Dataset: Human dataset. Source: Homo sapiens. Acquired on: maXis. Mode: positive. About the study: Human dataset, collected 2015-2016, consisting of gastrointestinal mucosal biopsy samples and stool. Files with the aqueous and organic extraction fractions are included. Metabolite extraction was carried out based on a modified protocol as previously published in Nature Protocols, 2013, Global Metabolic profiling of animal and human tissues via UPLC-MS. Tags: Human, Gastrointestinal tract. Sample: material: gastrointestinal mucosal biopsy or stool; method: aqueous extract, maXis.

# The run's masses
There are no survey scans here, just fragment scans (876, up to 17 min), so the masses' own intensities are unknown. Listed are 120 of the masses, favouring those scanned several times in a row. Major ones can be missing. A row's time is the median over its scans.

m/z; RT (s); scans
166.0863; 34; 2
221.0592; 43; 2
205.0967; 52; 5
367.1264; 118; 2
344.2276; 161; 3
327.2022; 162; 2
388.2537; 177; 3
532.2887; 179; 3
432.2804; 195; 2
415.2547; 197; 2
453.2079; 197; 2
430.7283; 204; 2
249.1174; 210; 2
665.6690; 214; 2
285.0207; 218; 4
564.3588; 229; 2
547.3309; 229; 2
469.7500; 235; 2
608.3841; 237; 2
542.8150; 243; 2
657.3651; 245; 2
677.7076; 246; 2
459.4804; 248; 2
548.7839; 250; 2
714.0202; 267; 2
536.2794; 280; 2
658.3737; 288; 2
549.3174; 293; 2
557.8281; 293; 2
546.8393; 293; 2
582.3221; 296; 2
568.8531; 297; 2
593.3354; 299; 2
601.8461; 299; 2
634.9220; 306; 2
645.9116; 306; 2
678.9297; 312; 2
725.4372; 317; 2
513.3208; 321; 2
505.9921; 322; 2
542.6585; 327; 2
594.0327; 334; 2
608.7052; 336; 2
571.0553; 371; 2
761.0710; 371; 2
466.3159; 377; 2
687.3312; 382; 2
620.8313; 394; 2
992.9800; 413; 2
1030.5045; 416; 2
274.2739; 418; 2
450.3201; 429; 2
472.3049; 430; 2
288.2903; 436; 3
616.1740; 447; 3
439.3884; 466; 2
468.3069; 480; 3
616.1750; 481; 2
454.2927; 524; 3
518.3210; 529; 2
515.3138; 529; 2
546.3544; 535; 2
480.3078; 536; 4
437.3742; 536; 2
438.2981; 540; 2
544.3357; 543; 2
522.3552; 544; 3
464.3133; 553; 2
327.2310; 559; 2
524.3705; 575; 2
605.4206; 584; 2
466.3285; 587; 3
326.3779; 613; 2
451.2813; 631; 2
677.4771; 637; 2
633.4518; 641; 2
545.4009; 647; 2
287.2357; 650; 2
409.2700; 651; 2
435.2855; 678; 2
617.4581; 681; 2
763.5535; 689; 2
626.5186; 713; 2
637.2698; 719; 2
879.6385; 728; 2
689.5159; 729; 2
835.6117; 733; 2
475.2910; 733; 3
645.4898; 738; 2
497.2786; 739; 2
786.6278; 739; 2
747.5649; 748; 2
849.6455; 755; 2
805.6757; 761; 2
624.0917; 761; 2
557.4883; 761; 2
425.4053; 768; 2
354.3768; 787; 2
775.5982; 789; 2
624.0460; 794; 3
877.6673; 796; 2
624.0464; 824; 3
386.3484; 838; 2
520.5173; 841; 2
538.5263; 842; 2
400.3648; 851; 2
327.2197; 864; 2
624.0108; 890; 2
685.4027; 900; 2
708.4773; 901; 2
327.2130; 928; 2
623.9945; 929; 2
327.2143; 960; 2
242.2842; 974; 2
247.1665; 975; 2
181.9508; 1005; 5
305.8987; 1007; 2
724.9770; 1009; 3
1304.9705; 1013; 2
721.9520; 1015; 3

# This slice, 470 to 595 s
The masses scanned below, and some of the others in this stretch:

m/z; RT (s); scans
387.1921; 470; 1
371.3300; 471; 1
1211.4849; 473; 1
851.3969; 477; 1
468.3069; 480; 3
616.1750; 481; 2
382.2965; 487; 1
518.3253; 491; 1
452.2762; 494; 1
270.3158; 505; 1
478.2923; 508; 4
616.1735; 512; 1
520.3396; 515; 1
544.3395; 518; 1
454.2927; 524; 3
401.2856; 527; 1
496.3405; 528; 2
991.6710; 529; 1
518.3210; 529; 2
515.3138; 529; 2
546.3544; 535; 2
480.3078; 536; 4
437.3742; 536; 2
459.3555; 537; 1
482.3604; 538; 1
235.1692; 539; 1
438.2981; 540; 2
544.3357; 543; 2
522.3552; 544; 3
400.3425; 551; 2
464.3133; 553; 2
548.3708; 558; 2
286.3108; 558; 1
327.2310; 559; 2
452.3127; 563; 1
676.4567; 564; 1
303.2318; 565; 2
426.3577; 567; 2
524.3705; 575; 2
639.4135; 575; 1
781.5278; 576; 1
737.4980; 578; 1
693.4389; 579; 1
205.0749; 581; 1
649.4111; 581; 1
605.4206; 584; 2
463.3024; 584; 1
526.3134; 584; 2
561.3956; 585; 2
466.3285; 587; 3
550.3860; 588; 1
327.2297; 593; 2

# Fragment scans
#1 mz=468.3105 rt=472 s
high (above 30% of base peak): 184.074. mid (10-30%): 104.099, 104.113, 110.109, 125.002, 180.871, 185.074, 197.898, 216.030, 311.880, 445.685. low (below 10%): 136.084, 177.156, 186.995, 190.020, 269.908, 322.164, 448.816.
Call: Composition C22H47NO7P+; not identified further. A better scan would help confirm this.

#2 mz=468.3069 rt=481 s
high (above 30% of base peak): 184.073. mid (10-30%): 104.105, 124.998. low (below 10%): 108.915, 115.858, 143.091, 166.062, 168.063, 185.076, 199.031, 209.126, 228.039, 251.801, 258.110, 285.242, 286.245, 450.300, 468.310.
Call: Lipid: LPC 14:0 (C22H46NO7P, [M+H]+).
Assigned peaks:
104.105 = C5H14NO+
124.998 = C2H6O4P+
166.062 = C5H13NO3P+
184.073 = C5H15NO4P+
285.242 = C17H33O3+ loss of C5H14NO4P
468.310 = C22H47NO7P+ (precursor)

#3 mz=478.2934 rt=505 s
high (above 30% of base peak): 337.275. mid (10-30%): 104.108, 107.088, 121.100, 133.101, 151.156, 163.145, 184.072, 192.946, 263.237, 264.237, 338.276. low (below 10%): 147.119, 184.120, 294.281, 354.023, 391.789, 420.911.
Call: Best ion formula, uncertain: C23H45NO7P+.
Assigned peaks:
104.108 = C5H14NO+
121.100 = C9H13+
133.101 = C10H13+
184.072 = C5H15NO4P+
263.237 = C18H31O+
337.275 = C21H37O3+ loss of C2H8NO4P

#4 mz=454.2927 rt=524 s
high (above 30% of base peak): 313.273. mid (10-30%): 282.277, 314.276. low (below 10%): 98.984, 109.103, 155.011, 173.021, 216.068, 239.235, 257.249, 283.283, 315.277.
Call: Level 3: LPE 16:0 | C21H44NO7P | [M+H]+.
Assigned peaks:
155.011 = C3H8O5P+
239.235 = C16H31O+
282.277 = C18H36NO+ loss of C3H9O6P
313.273 = C19H37O3+ loss of C2H8NO4P

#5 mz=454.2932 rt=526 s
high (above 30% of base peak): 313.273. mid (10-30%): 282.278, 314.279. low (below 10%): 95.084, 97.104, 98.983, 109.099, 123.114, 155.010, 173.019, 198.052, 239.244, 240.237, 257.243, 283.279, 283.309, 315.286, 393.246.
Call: Lipid: LPE 16:0 (C21H44NO7P, [M+H]+).
Assigned peaks:
95.084 = C7H11+
98.983 = H4O4P+
155.010 = C3H8O5P+
173.019 = C3H10O6P+
282.278 = C18H36NO+ loss of C3H9O6P
313.273 = C19H37O3+ loss of C2H8NO4P
315.286 = C19H39O3+ loss of C2H6NO4P

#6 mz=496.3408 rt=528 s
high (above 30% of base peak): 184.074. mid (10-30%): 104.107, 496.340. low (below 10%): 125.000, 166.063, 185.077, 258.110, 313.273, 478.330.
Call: Fragments are those of a lysophosphatidylcholine. Mass fits LPC 16:0, C24H50NO7P, as [M+H]+.
Assigned peaks:
104.107 = C5H14NO+
125.000 = C2H6O4P+
313.273 = C19H37O3+ loss of C5H14NO4P
478.330 = C24H49NO6P+ loss of H2O
496.340 = C24H51NO7P+ (precursor)

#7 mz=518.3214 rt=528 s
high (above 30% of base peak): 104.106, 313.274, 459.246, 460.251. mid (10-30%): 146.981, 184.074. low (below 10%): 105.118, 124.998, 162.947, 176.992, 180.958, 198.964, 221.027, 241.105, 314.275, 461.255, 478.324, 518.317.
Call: Appears at about the same time as scan 6, and the two masses fit one molecule, C24H50NO7P, as [M+H]+ there and [M+Na]+ here. Lipid LPC 16:0 (C24H50NO7P, [M+Na]+); chains and positions are not fixed.
Assigned peaks:
104.106 = C5H14NO+
146.981 = C2H5NaO4P+
176.992 = C3H7NaO5P+
313.274 = C19H37O3+
459.246 = C21H41NaO7P+ loss of C3H9N
518.317 = C24H50NNaO7P+ (precursor)

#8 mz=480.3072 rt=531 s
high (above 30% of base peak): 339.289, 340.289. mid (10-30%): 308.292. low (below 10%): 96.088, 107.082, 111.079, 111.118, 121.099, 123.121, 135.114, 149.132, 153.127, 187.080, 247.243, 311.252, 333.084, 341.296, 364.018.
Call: Level 3: LPE 18:1 | C23H46NO7P | [M+H]+.
Assigned peaks:
111.079 = C7H11O+
149.132 = C11H17+
153.127 = C10H17O+
247.243 = C18H31+
308.292 = C20H38NO+ loss of C3H9O6P
339.289 = C21H39O3+ loss of C2H8NO4P

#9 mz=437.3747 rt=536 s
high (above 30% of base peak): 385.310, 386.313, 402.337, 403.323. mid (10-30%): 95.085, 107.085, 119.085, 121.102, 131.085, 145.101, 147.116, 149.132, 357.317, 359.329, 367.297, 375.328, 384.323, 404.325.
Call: Mass differences fit H2O + NH3 to 402.337, C6H6 to 359.329. Low-mass fragments fit 149.132 C11H17+, 145.101 C11H13+, 121.102 C9H13+. Formula: undetermined. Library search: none.

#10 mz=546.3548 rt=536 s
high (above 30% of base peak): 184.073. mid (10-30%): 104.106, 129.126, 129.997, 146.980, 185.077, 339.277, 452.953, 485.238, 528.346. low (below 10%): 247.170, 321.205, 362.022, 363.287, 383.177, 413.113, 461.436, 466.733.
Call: C28H53NO7P+; most likely C28H52NO7P as [M+H]+. No structure assigned.
Assigned peaks:
104.106 = C5H14NO+
129.126 = C8H17O+
184.073 = C5H15NO4P+
247.170 = C16H23O2+
321.205 = C19H29O4+
363.287 = C23H39O3+ loss of C5H14NO4P
528.346 = C28H51NO6P+ loss of H2O

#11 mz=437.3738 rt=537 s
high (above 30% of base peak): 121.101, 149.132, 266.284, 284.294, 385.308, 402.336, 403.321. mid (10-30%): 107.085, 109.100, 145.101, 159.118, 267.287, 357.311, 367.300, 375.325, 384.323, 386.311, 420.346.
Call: Mass differences fit NH3 to 420.346, H2O + NH3 to 402.336. Formula candidates: C26H49N2O3+, score 0.79. If right, neutral C26H48N2O3, [M+H]+. Assuming C26H49N2O3+: assigned product ions: 420.346 C26H46NO3+, 402.336 C26H44NO2+, 384.323 C26H42NO+, 375.325 C25H43O2+, 357.311 C20H41N2O3+, 284.294 C18H38NO+, 266.284 C18H36N+, 159.118 C12H15+, 149.132 C11H17+, 145.101 C11H13+, 121.101 C9H13+, 109.100 C8H13+, 107.085 C8H11+. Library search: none.

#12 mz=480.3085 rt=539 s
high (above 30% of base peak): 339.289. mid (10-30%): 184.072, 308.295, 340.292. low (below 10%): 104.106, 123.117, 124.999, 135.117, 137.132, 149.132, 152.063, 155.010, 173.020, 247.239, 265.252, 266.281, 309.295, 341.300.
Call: Composition C23H47NO7P+; not identified further.
Assigned peaks:
104.106 = C5H14NO+
124.999 = C2H6O4P+
135.117 = C10H15+
149.132 = C11H17+
155.010 = C3H8O5P+
184.072 = C5H15NO4P+
247.239 = C18H31+
265.252 = C18H33O+
266.281 = C18H36N+
308.295 = C20H38NO+ loss of C3H9O6P
339.289 = C21H39O3+ loss of C2H8NO4P

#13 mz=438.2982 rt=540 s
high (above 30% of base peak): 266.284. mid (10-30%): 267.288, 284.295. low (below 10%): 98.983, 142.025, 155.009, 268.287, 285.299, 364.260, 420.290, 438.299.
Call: LPE O-16:1, C21H44NO6P, [M+H]+ (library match).
Assigned peaks:
98.983 = H4O4P+
142.025 = C2H9NO4P+
155.009 = C3H8O5P+
266.284 = C18H36N+ loss of C3H9O6P
284.295 = C18H38NO+ loss of C3H7O5P
364.260 = C18H39NO4P+ loss of C3H6O2
438.299 = C21H45NO6P+ (precursor)

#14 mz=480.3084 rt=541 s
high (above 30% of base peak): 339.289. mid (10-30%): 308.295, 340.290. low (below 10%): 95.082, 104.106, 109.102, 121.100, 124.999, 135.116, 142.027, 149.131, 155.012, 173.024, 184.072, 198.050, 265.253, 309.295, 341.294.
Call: Composition C23H47NO7P+; not identified further.
Assigned peaks:
121.100 = C9H13+
184.072 = C5H15NO4P+
265.253 = C18H33O+
308.295 = C20H38NO+ loss of C3H9O6P
339.289 = C21H39O3+ loss of C2H8NO4P

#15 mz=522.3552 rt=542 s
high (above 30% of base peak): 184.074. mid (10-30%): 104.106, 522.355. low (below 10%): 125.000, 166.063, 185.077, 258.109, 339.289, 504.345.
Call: LPC 18:1, C26H52NO7P, [M+H]+; lysophosphatidylcholine by its class-specific fragments.
Assigned peaks:
104.106 = C5H14NO+
125.000 = C2H6O4P+
339.289 = C21H39O3+ loss of C5H14NO4P
504.345 = C26H51NO6P+ loss of H2O
522.355 = C26H53NO7P+ (precursor)

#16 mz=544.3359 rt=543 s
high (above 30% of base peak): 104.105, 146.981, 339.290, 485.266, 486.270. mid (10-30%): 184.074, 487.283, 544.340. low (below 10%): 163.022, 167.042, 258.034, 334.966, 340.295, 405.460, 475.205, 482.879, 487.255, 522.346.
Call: Appears at about the same time as scan 15, and the two masses fit one molecule, C26H52NO7P, as [M+H]+ there and [M+Na]+ here. So this ion is probably C26H52NNaO7P+.
Assigned peaks:
146.981 = C2H5NaO4P+
339.290 = C21H39O3+
485.266 = C23H43NaO7P+ loss of C3H9N
544.340 = C26H52NNaO7P+ (precursor)

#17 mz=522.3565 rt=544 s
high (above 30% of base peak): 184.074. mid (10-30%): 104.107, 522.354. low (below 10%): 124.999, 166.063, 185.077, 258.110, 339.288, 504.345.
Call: lysophosphatidylcholine; LPC 18:1; C26H52NO7P; [M+H]+. Double-bond position and branching are not determined.
Assigned peaks:
104.107 = C5H14NO+
124.999 = C2H6O4P+
339.288 = C21H39O3+ loss of C5H14NO4P
504.345 = C26H51NO6P+ loss of H2O
522.354 = C26H53NO7P+ (precursor)

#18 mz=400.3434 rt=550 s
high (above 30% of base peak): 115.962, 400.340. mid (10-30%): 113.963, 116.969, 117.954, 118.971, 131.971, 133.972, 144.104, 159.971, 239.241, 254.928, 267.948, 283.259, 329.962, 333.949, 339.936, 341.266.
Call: Composition C23H46NO4+; not identified further. A better scan would help confirm this. Some main peaks are unassigned, so the spectrum may be mixed.

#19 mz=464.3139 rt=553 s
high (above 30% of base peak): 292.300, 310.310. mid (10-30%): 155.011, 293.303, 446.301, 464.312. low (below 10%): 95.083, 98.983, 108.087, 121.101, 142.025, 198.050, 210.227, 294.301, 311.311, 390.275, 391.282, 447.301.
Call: [M+H]+ of C23H46NO6P. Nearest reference: LPE O-18:2; the fit is partial.
Assigned peaks:
155.011 = C3H8O5P+
198.050 = C5H13NO5P+
292.300 = C20H38N+ loss of C3H9O6P
310.310 = C20H40NO+ loss of C3H7O5P
390.275 = C20H41NO4P+ loss of C3H6O2
446.301 = C23H45NO5P+ loss of H2O
464.312 = C23H47NO6P+ (precursor)

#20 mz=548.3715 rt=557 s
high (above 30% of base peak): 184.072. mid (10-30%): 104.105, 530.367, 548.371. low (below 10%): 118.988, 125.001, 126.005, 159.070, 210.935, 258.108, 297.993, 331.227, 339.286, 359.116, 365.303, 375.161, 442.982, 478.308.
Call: Tentatively the lipid LPC 20:2 (C28H54NO7P, [M+H]+).
Assigned peaks:
118.988 = C3H4O3P+
184.072 = C5H15NO4P+
258.108 = C8H21NO6P+
339.286 = C21H39O3+
365.303 = C23H41O3+ loss of C5H14NO4P
478.308 = C27H45NO4P+
548.371 = C28H55NO7P+ (precursor)

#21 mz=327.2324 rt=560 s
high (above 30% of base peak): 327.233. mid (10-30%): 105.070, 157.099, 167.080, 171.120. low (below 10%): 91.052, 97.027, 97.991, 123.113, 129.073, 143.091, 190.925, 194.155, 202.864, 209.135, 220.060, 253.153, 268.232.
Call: Best ion formula, uncertain: C22H31O2+. A better scan would help confirm this.

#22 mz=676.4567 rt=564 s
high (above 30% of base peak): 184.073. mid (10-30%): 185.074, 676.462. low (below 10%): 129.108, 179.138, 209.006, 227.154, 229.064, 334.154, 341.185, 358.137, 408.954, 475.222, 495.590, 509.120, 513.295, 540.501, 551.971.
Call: Tentatively the lipid PS 29:0 (C35H68NO10P, [M+H-H2O]+).
Assigned peaks:
184.073 = C5H15NO4P+
209.006 = C2H10O9P+
229.064 = C17H9O+
334.154 = C18H25NO3P+
341.185 = C18H30O4P+
540.501 = C33H66NO4+ loss of C2HO5P

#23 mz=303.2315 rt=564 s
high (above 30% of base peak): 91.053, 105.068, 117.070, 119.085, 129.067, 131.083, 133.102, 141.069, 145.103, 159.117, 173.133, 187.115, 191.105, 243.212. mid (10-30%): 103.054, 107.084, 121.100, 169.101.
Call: Composition C20H31O2+; not identified further.
Assigned peaks:
91.053 = C7H7+
103.054 = C8H7+
105.068 = C8H9+ loss of C12H22O2
117.070 = C9H9+ loss of C11H22O2
119.085 = C9H11+ loss of C11H20O2
121.100 = C9H13+ loss of C11H18O2
133.102 = C10H13+ loss of C10H18O2
141.069 = C11H9+
159.117 = C12H15+ loss of C8H16O2
173.133 = C13H17+ loss of C7H14O2
191.105 = C12H15O2+ loss of C8H16
243.212 = C18H27+ loss of C2H4O2

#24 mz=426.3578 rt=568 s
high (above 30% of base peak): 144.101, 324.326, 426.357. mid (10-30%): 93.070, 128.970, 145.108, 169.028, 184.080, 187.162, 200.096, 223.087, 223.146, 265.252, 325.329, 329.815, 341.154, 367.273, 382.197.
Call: Composition C25H48NO4+; not identified further. A better scan would help confirm this.

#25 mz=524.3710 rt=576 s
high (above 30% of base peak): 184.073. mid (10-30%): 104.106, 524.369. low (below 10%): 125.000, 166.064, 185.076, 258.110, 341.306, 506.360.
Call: lysophosphatidylcholine; LPC 18:0; C26H54NO7P; [M+H]+.
Assigned peaks:
104.106 = C5H14NO+
125.000 = C2H6O4P+
184.073 = C5H15NO4P+
341.306 = C21H41O3+ loss of C5H14NO4P
506.360 = C26H53NO6P+ loss of H2O
524.369 = C26H55NO7P+ (precursor)

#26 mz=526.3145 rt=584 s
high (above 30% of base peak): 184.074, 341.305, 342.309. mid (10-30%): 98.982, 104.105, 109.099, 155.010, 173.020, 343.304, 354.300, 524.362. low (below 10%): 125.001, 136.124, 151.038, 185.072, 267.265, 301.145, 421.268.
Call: Tentatively the lipid LPS 18:0 (C24H48NO9P, [M+H]+).
Assigned peaks:
104.105 = C5H14NO+
151.038 = C8H7O3+
155.010 = C3H8O5P+
173.020 = C3H10O6P+
341.305 = C21H41O3+ loss of C3H8NO6P
354.300 = C21H40NO3+ loss of C3H9O6P
421.268 = C21H42O6P+ loss of C3H7NO3

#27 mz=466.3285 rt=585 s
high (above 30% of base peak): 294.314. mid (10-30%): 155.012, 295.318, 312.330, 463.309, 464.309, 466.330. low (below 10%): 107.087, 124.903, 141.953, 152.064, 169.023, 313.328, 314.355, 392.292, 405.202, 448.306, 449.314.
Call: Probably LPE O-18:1, C23H48NO6P, as [M+H]+.
Assigned peaks:
294.314 = C20H40N+ loss of C3H9O6P
392.292 = C20H43NO4P+ loss of C3H6O2
466.330 = C23H49NO6P+ (precursor)

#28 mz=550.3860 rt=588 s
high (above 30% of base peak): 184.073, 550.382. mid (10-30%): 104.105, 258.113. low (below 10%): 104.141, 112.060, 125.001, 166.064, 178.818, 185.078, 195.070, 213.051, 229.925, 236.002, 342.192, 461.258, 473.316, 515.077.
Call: Tentatively the lipid LPC 20:1 (C28H56NO7P, [M+H]+).
Assigned peaks:
166.064 = C12H8N+
184.073 = C5H15NO4P+
213.051 = C6H14O6P+
550.382 = C28H57NO7P+ (precursor)

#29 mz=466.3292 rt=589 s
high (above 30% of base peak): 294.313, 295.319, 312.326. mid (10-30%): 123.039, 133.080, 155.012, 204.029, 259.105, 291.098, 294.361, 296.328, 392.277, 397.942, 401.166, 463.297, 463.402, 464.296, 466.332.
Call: Best ion formula, uncertain: C23H49NO6P+.

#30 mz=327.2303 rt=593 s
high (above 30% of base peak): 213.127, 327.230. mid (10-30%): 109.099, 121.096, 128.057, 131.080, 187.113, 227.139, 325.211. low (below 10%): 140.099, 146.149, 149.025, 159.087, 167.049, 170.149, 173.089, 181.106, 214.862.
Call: Best ion formula, uncertain: C22H31O2+.

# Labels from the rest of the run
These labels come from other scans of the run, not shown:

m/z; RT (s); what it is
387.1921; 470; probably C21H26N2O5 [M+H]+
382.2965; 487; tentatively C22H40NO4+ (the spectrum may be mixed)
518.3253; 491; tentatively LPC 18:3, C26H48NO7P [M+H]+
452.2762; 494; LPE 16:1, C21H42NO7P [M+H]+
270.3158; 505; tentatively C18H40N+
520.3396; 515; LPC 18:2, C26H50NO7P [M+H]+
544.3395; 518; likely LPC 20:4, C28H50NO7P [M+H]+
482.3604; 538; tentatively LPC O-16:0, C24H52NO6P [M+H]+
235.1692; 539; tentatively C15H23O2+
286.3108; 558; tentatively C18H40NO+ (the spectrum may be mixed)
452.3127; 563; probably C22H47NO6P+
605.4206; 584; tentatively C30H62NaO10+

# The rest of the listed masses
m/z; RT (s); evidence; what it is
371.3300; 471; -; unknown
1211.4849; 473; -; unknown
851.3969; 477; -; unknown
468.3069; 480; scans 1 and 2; LPC 14:0, C22H46NO7P [M+H]+
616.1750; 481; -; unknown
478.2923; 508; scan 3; tentatively C23H45NO7P+
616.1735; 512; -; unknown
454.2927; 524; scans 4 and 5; LPE 16:0, C21H44NO7P [M+H]+
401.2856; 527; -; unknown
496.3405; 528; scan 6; LPC 16:0, C24H50NO7P [M+H]+
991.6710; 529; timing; probably [2M+H]+ of the molecule that gives 496.3405 (LPC 16:0)
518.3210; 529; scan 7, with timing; probably [M+Na]+ of the molecule that gives 496.3405 (LPC 16:0)
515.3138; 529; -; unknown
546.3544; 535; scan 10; probably C28H52NO7P [M+H]+
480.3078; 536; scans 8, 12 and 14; LPE 18:1, C23H46NO7P [M+H]+
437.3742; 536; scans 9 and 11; unknown
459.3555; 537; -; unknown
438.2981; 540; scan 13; putatively LPE O-16:1, C21H44NO6P [M+H]+
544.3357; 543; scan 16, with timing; probably [M+Na]+ of the molecule that gives 522.3552 (LPC 18:1)
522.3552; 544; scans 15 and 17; LPC 18:1, C26H52NO7P [M+H]+
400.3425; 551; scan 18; probably C23H46NO4+ (the spectrum may be mixed)
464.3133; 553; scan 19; tentatively LPE O-18:2 or an isomer, C23H46NO6P [M+H]+
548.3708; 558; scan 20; tentatively LPC 20:2, C28H54NO7P [M+H]+
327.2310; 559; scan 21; tentatively C22H31O2+
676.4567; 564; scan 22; tentatively PS 29:0, C35H68NO10P [M+H-H2O]+
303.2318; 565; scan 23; C20H31O2+
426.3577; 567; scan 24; probably C25H48NO4+
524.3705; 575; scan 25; LPC 18:0, C26H54NO7P [M+H]+
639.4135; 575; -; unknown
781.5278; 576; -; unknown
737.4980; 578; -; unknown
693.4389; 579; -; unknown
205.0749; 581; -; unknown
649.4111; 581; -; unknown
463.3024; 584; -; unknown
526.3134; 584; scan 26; tentatively LPS 18:0, C24H48NO9P [M+H]+
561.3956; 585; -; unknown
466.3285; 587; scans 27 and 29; likely LPE O-18:1, C23H48NO6P [M+H]+
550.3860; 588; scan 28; tentatively LPC 20:1, C28H56NO7P [M+H]+
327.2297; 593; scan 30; tentatively C22H31O2+

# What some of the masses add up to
- At 528 s, 3 masses probably come from one molecule, LPC 16:0 (C24H50NO7P): 496.3405 [M+H]+, 518.3210 [M+Na]+ and 991.6710 [2M+H]+.
- At 544 s, 2 masses probably come from one molecule, LPC 18:1 (C26H52NO7P): 522.3552 [M+H]+ and 544.3357 [M+Na]+.